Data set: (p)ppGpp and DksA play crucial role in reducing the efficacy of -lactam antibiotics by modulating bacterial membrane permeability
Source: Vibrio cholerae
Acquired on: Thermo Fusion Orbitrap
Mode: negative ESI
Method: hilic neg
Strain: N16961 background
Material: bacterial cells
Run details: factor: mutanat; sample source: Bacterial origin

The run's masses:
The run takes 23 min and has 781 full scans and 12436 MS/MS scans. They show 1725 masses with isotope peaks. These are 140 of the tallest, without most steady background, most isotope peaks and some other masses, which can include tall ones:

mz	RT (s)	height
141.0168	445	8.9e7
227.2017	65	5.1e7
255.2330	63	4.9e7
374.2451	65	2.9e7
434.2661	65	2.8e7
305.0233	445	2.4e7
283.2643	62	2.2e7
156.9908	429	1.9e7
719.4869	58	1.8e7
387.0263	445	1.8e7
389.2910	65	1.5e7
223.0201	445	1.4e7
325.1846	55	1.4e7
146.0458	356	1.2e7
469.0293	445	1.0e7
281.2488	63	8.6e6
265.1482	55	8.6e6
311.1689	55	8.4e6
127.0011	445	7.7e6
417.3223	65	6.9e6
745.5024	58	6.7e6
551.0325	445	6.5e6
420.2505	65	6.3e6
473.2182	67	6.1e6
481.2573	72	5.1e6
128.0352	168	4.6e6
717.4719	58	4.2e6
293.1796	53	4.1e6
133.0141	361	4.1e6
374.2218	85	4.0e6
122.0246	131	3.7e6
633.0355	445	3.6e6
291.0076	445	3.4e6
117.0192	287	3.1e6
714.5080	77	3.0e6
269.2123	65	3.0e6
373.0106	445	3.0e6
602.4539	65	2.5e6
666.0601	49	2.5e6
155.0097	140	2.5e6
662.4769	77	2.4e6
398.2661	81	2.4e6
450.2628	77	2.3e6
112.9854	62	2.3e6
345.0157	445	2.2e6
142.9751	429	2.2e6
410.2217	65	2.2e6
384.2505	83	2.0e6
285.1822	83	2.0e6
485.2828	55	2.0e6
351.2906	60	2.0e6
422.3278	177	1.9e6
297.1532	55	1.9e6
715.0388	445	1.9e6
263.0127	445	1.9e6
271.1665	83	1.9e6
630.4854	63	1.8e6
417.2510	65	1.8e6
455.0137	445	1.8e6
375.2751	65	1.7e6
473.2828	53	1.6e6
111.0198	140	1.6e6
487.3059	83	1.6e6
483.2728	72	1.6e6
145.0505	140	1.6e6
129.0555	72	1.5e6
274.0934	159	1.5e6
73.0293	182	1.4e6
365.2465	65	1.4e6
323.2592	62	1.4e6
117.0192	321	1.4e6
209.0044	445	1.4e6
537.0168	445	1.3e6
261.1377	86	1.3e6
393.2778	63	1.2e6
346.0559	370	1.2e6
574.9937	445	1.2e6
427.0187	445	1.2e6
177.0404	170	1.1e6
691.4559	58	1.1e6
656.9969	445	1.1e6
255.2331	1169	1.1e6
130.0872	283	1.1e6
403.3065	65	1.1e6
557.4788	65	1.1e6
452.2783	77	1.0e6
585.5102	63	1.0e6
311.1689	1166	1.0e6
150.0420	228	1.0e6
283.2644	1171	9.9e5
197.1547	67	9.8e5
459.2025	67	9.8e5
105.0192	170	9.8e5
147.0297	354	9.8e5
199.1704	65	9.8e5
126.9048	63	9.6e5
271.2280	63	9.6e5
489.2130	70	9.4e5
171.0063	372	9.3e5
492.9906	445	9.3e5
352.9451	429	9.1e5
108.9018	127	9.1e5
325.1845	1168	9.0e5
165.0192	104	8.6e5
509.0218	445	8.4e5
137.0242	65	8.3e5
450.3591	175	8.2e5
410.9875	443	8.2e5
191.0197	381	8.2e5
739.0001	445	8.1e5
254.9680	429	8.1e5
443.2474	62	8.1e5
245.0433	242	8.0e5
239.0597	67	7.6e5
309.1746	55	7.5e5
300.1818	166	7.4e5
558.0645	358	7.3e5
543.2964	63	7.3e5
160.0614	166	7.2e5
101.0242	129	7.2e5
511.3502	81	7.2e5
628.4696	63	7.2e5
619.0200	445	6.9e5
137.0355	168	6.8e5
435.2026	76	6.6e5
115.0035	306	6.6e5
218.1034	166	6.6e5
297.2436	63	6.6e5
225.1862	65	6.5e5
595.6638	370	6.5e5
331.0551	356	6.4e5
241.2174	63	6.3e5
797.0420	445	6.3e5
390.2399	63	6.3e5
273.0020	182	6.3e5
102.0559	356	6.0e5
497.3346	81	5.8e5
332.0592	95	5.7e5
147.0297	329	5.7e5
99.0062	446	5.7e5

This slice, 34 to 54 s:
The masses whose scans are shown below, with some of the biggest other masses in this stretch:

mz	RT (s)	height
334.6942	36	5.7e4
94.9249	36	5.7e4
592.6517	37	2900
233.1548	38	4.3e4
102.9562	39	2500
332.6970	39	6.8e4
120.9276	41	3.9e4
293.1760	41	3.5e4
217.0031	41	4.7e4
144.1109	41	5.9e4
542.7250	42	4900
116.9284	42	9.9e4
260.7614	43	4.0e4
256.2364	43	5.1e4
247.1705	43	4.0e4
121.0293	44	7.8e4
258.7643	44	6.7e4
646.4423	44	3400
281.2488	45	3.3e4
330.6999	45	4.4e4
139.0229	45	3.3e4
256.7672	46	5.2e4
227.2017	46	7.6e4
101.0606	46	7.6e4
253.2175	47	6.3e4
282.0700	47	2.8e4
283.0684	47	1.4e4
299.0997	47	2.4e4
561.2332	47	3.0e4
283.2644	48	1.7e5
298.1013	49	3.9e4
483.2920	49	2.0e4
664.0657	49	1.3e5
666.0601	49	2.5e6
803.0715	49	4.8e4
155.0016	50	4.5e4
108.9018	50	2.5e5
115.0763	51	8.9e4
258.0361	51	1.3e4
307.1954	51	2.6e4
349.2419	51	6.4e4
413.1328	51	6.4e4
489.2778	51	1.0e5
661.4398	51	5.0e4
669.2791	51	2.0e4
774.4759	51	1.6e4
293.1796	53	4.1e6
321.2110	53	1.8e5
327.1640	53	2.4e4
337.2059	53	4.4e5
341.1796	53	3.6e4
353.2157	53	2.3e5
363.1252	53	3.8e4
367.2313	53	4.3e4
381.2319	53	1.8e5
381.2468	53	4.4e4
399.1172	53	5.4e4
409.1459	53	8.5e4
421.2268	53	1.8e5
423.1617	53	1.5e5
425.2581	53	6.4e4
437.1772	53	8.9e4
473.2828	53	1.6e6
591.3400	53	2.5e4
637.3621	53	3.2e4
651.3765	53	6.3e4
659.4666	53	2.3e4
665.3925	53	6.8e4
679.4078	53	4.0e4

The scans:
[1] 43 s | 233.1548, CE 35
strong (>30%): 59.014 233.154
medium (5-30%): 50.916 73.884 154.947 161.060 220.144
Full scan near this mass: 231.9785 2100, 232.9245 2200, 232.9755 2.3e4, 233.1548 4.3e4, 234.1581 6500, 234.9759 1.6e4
Likely formula C15H22O2 ([M-H]-, ion C15H21O2-). Confidence 0.80.
Fragment ions: m/z 59.014 C2H3O2-; m/z 161.060 C10H9O2- loss of C5H12; m/z 233.154 precursor

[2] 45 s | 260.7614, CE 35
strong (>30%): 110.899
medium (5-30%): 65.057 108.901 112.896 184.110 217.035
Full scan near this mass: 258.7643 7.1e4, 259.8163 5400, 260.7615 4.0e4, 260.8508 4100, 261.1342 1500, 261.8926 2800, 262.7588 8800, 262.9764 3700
Reads as inorganic or metal-containing ion. A better scan would help confirm this. Confidence 0.78.

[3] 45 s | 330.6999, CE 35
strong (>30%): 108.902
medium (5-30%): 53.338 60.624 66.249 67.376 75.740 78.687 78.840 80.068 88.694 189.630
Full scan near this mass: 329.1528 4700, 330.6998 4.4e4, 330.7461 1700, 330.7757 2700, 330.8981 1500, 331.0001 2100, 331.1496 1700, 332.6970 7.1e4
Reads as inorganic or metal-containing ion. A better scan would help confirm this. Confidence 0.78.

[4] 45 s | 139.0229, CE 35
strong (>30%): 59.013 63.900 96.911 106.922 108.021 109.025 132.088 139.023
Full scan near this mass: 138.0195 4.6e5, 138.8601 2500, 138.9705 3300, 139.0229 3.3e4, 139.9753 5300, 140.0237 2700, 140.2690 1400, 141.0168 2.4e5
The ion is C6H4NO3-. The selected precursor is its M+1 isotope peak.

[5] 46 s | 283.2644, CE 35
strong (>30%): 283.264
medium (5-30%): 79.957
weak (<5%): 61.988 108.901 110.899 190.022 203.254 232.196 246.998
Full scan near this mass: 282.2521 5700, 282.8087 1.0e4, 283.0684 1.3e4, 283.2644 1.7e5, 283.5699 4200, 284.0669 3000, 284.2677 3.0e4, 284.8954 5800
Tentative composition C18H35O2-.

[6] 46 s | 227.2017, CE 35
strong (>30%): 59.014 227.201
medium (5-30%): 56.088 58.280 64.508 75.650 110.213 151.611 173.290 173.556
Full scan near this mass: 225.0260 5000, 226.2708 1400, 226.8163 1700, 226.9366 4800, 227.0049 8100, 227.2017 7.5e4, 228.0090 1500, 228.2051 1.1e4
The ion is C14H27O2-. A better scan would help confirm this.

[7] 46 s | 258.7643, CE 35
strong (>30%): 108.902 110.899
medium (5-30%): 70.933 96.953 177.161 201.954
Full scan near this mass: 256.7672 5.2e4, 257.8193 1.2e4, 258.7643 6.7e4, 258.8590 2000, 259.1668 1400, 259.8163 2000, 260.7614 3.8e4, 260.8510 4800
Reads as inorganic or metal-containing ion. Confidence 0.65.

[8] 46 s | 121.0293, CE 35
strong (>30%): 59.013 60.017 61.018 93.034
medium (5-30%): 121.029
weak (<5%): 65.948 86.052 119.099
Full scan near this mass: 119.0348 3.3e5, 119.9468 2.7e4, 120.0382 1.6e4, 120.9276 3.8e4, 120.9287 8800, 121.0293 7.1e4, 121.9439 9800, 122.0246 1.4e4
Likely formula C7H6O2 ([M-H]-, ion C7H5O2-).

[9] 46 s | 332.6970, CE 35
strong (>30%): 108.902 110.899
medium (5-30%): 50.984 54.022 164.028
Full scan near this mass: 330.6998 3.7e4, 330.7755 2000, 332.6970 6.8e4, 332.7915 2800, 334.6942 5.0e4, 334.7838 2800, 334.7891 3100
Reads as inorganic or metal-containing ion. A better scan would help confirm this. Confidence 0.78.

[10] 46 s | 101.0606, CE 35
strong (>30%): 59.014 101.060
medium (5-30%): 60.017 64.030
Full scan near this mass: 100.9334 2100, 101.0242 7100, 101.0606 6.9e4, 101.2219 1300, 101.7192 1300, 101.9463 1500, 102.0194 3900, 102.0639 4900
Likely formula C5H10O2 ([M-H]-, ion C5H9O2-). A better scan would help confirm this. Confidence 0.86.
Ranked candidates for C5H10O2 [M-H]-: Propyl acetate, CCCOC(C)=O: 0.14; Isopropyl acetate, CC(=O)OC(C)C: 0.05; Methyl butyrate, CCCC(=O)OC: 0.03; something else: 0.78
Fragment ions: m/z 59.014 C2H3O2- loss of C3H6; m/z 101.060 precursor

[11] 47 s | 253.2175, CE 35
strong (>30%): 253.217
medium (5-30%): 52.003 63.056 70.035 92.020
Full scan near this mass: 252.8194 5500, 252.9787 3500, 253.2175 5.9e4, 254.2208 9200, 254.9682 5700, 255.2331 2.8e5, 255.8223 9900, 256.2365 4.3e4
Tentative composition C16H29O2-.

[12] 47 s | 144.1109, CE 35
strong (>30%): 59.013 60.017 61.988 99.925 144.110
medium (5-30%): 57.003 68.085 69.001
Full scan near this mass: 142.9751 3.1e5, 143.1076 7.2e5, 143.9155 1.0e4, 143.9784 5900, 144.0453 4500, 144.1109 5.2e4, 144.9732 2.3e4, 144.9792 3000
The ion is C8H15O2-. The selected precursor is its M+1 isotope peak.

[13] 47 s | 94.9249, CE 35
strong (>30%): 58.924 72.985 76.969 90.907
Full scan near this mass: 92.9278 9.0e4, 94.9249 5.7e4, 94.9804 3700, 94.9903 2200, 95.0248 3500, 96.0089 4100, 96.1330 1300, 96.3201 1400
Reads as inorganic or metal-containing ion. Confidence 0.65.

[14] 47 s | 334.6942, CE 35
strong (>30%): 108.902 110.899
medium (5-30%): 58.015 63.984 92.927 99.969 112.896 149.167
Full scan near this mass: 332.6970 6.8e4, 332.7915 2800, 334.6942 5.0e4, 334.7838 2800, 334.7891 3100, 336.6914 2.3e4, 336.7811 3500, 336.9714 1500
Reads as inorganic or metal-containing ion. Confidence 0.80.

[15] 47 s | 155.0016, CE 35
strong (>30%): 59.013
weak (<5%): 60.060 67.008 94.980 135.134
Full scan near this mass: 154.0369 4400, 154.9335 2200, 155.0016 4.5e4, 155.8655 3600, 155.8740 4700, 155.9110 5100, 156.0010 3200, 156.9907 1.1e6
Candidate ion formulas, none certain: C3H7O5S-, score 0.49. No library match.

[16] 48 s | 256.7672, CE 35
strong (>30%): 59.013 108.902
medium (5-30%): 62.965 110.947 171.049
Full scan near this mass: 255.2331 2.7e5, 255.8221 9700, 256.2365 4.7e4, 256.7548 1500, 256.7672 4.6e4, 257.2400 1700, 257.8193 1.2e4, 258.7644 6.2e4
Reads as inorganic or metal-containing ion. Confidence 0.65. The spectrum may be mixed.

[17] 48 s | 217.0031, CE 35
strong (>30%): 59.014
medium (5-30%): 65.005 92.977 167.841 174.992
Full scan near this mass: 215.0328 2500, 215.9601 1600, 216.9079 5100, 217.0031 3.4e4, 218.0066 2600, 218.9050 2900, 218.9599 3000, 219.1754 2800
Mass differences fit C2H2O to 174.992. Candidate ion formulas, none certain: C4H11O6P2-, score 0.12. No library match.

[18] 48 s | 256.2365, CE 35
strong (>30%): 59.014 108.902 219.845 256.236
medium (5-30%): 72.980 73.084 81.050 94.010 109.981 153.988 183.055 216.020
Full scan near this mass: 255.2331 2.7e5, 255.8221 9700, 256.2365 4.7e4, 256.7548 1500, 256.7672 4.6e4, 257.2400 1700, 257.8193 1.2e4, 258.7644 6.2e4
The ion is C16H31O2-. The selected precursor is its M+1 isotope peak. The spectrum may be mixed.

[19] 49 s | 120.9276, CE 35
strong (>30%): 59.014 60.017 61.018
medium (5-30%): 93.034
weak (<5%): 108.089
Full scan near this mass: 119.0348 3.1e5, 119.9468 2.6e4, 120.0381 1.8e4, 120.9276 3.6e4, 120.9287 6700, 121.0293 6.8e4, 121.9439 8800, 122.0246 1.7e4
Formula: undetermined. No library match. The spectrum may be mixed.

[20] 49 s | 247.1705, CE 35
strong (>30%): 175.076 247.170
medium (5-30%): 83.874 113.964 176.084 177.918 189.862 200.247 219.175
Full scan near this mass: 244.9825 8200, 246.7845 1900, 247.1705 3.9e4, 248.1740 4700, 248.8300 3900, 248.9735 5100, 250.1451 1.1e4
Tentative composition C16H23O2-. Confidence 0.80.
Ranked candidates for C16H24O2 [M-H]-: Cc1cc(C(C)(C)CC(C)(C)C)cc(C=O)c1O: 0.22; Cc1cc(C=O)c(O)c(C(C)(C)CC(C)(C)C)c1: 0.06; 7-(2-methylheptan-2-yl)-2,3-dihydro-1-benzofuran-4-ol, CCCCCC(C)(C)c1ccc(O)c2c1OCC2: 0.04; something else: 0.68
Fragment ions: m/z 175.076 C11H11O2- loss of C5H12; m/z 176.084 C11H12O2-•; m/z 219.175 C15H23O- loss of CO; m/z 247.170 precursor

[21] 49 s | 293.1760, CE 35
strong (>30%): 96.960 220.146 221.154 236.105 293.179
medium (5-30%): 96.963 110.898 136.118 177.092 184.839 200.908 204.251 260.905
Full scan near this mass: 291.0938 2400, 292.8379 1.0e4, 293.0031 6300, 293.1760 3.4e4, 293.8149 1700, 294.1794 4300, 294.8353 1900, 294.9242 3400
The ion is C17H25O4-. A better scan would help confirm this. Confidence 0.98.
Fragment ions: m/z 177.092 C11H13O2-; m/z 220.146 C14H20O2-•; m/z 221.154 C14H21O2- loss of C3H4O2; m/z 236.105 C13H16O4-•

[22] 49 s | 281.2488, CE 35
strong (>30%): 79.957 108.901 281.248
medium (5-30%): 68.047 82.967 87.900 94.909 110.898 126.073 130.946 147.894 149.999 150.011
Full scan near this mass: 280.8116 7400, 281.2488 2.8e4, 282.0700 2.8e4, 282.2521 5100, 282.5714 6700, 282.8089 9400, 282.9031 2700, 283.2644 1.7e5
Tentative composition C18H33O2-. Much of the strong signal is not assigned to this ion.

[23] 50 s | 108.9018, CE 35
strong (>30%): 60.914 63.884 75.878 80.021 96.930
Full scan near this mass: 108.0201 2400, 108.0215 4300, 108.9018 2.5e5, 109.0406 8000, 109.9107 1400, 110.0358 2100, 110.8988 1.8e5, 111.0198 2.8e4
Reads as inorganic or metal-containing ion. Confidence 0.65.

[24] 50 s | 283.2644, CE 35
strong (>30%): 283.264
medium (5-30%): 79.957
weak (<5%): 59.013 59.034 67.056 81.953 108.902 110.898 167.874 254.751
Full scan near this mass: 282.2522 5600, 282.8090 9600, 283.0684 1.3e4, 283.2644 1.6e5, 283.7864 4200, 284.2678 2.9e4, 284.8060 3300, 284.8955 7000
Tentative composition C18H35O2-.

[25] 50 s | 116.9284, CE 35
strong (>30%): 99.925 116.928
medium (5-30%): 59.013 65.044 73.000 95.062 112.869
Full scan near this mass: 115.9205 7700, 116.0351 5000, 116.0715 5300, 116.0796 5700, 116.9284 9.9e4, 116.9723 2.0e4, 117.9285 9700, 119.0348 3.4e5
Formula: undetermined. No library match.

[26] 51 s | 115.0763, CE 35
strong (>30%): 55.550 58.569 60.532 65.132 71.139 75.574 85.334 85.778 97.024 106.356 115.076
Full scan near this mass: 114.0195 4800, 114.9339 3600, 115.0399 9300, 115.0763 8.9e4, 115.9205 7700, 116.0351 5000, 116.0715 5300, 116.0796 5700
Tentative composition C6H11O2-. A better scan would help confirm this. Much of the strong signal is not assigned to this ion.

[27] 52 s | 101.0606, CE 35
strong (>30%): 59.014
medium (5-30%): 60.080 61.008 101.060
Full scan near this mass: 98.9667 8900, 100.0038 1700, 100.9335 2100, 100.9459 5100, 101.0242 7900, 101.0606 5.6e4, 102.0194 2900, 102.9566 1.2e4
Likely formula C5H10O2 ([M-H]-, ion C5H9O2-). Confidence 0.78.
Fragment ions: m/z 59.014 C2H3O2- loss of C3H6; m/z 101.060 precursor

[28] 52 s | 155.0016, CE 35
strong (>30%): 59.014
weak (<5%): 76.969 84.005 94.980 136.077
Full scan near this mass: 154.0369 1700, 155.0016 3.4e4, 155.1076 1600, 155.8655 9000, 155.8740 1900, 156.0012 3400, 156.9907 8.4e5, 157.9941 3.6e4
Tentative composition C3H7O5S-. The call may need more than this one scan. Confidence 0.84.
Ranked candidates for C3H8O5S [M-H]-: LLQ, O=S(=O)(O)CC(O)CO: 0.45; 2,2-dihydroxypropane-1-sulfonic acid, CC(O)(O)CS(=O)(=O)O: 0.03; something else: 0.52
Fragment ions: m/z 59.014 C2H3O2- loss of CH4O3S

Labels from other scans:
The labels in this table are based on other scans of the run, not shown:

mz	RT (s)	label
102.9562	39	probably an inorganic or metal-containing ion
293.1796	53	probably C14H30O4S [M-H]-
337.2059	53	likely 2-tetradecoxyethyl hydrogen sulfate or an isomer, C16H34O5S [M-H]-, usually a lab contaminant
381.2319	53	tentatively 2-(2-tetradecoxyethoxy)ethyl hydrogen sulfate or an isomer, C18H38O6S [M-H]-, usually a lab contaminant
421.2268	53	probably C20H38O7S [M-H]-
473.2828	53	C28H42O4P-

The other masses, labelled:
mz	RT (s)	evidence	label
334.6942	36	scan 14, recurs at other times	probably an inorganic or metal-containing ion (perhaps background, or a peak's tail)
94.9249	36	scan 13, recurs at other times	probably an inorganic or metal-containing ion (perhaps background, or a peak's tail)
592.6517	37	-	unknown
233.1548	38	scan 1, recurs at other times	probably C15H22O2 [M-H]- (perhaps background, or a peak's tail)
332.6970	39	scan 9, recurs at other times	probably an inorganic or metal-containing ion (perhaps background, or a peak's tail)
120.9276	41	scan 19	unknown
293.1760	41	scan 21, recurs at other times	probably C17H25O4- (perhaps background, or a peak's tail)
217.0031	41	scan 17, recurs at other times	unknown (perhaps background, or a peak's tail)
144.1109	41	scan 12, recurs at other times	perhaps an isotope peak of C8H15O2- (perhaps background, or a peak's tail)
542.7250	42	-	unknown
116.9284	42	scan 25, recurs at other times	unknown (perhaps background, or a peak's tail)
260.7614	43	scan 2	probably an inorganic or metal-containing ion
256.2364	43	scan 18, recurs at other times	perhaps an isotope peak of C16H31O2- (perhaps background, or a peak's tail)
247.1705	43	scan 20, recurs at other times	tentatively C16H23O2- (perhaps background, or a peak's tail)
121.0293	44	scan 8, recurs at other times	probably C7H6O2 [M-H]- (perhaps background, or a peak's tail)
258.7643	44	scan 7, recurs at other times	probably an inorganic or metal-containing ion (perhaps background, or a peak's tail)
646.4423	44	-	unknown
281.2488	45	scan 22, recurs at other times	tentatively C18H33O2- (the spectrum may be mixed) (perhaps background, or a peak's tail)
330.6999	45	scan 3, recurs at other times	probably an inorganic or metal-containing ion (perhaps background, or a peak's tail)
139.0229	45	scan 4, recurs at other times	perhaps an isotope peak of C6H4NO3- (perhaps background, or a peak's tail)
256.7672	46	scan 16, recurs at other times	probably an inorganic or metal-containing ion (perhaps background, or a peak's tail)
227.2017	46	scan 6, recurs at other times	probably C14H27O2- (perhaps background, or a peak's tail)
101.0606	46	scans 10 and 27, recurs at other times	probably C5H10O2 [M-H]- (perhaps background, or a peak's tail)
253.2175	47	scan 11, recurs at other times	tentatively C16H29O2- (perhaps background, or a peak's tail)
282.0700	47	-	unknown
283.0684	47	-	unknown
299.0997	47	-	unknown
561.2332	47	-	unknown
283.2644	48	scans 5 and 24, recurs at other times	tentatively C18H35O2- (perhaps background, or a peak's tail)
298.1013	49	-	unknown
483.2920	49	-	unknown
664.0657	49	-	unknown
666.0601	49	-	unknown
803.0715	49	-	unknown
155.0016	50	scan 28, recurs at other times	tentatively C3H7O5S- (perhaps background, or a peak's tail)
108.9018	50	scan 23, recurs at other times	probably an inorganic or metal-containing ion (perhaps background, or a peak's tail)
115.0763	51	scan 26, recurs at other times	tentatively C6H11O2- (the spectrum may be mixed) (perhaps background, or a peak's tail)
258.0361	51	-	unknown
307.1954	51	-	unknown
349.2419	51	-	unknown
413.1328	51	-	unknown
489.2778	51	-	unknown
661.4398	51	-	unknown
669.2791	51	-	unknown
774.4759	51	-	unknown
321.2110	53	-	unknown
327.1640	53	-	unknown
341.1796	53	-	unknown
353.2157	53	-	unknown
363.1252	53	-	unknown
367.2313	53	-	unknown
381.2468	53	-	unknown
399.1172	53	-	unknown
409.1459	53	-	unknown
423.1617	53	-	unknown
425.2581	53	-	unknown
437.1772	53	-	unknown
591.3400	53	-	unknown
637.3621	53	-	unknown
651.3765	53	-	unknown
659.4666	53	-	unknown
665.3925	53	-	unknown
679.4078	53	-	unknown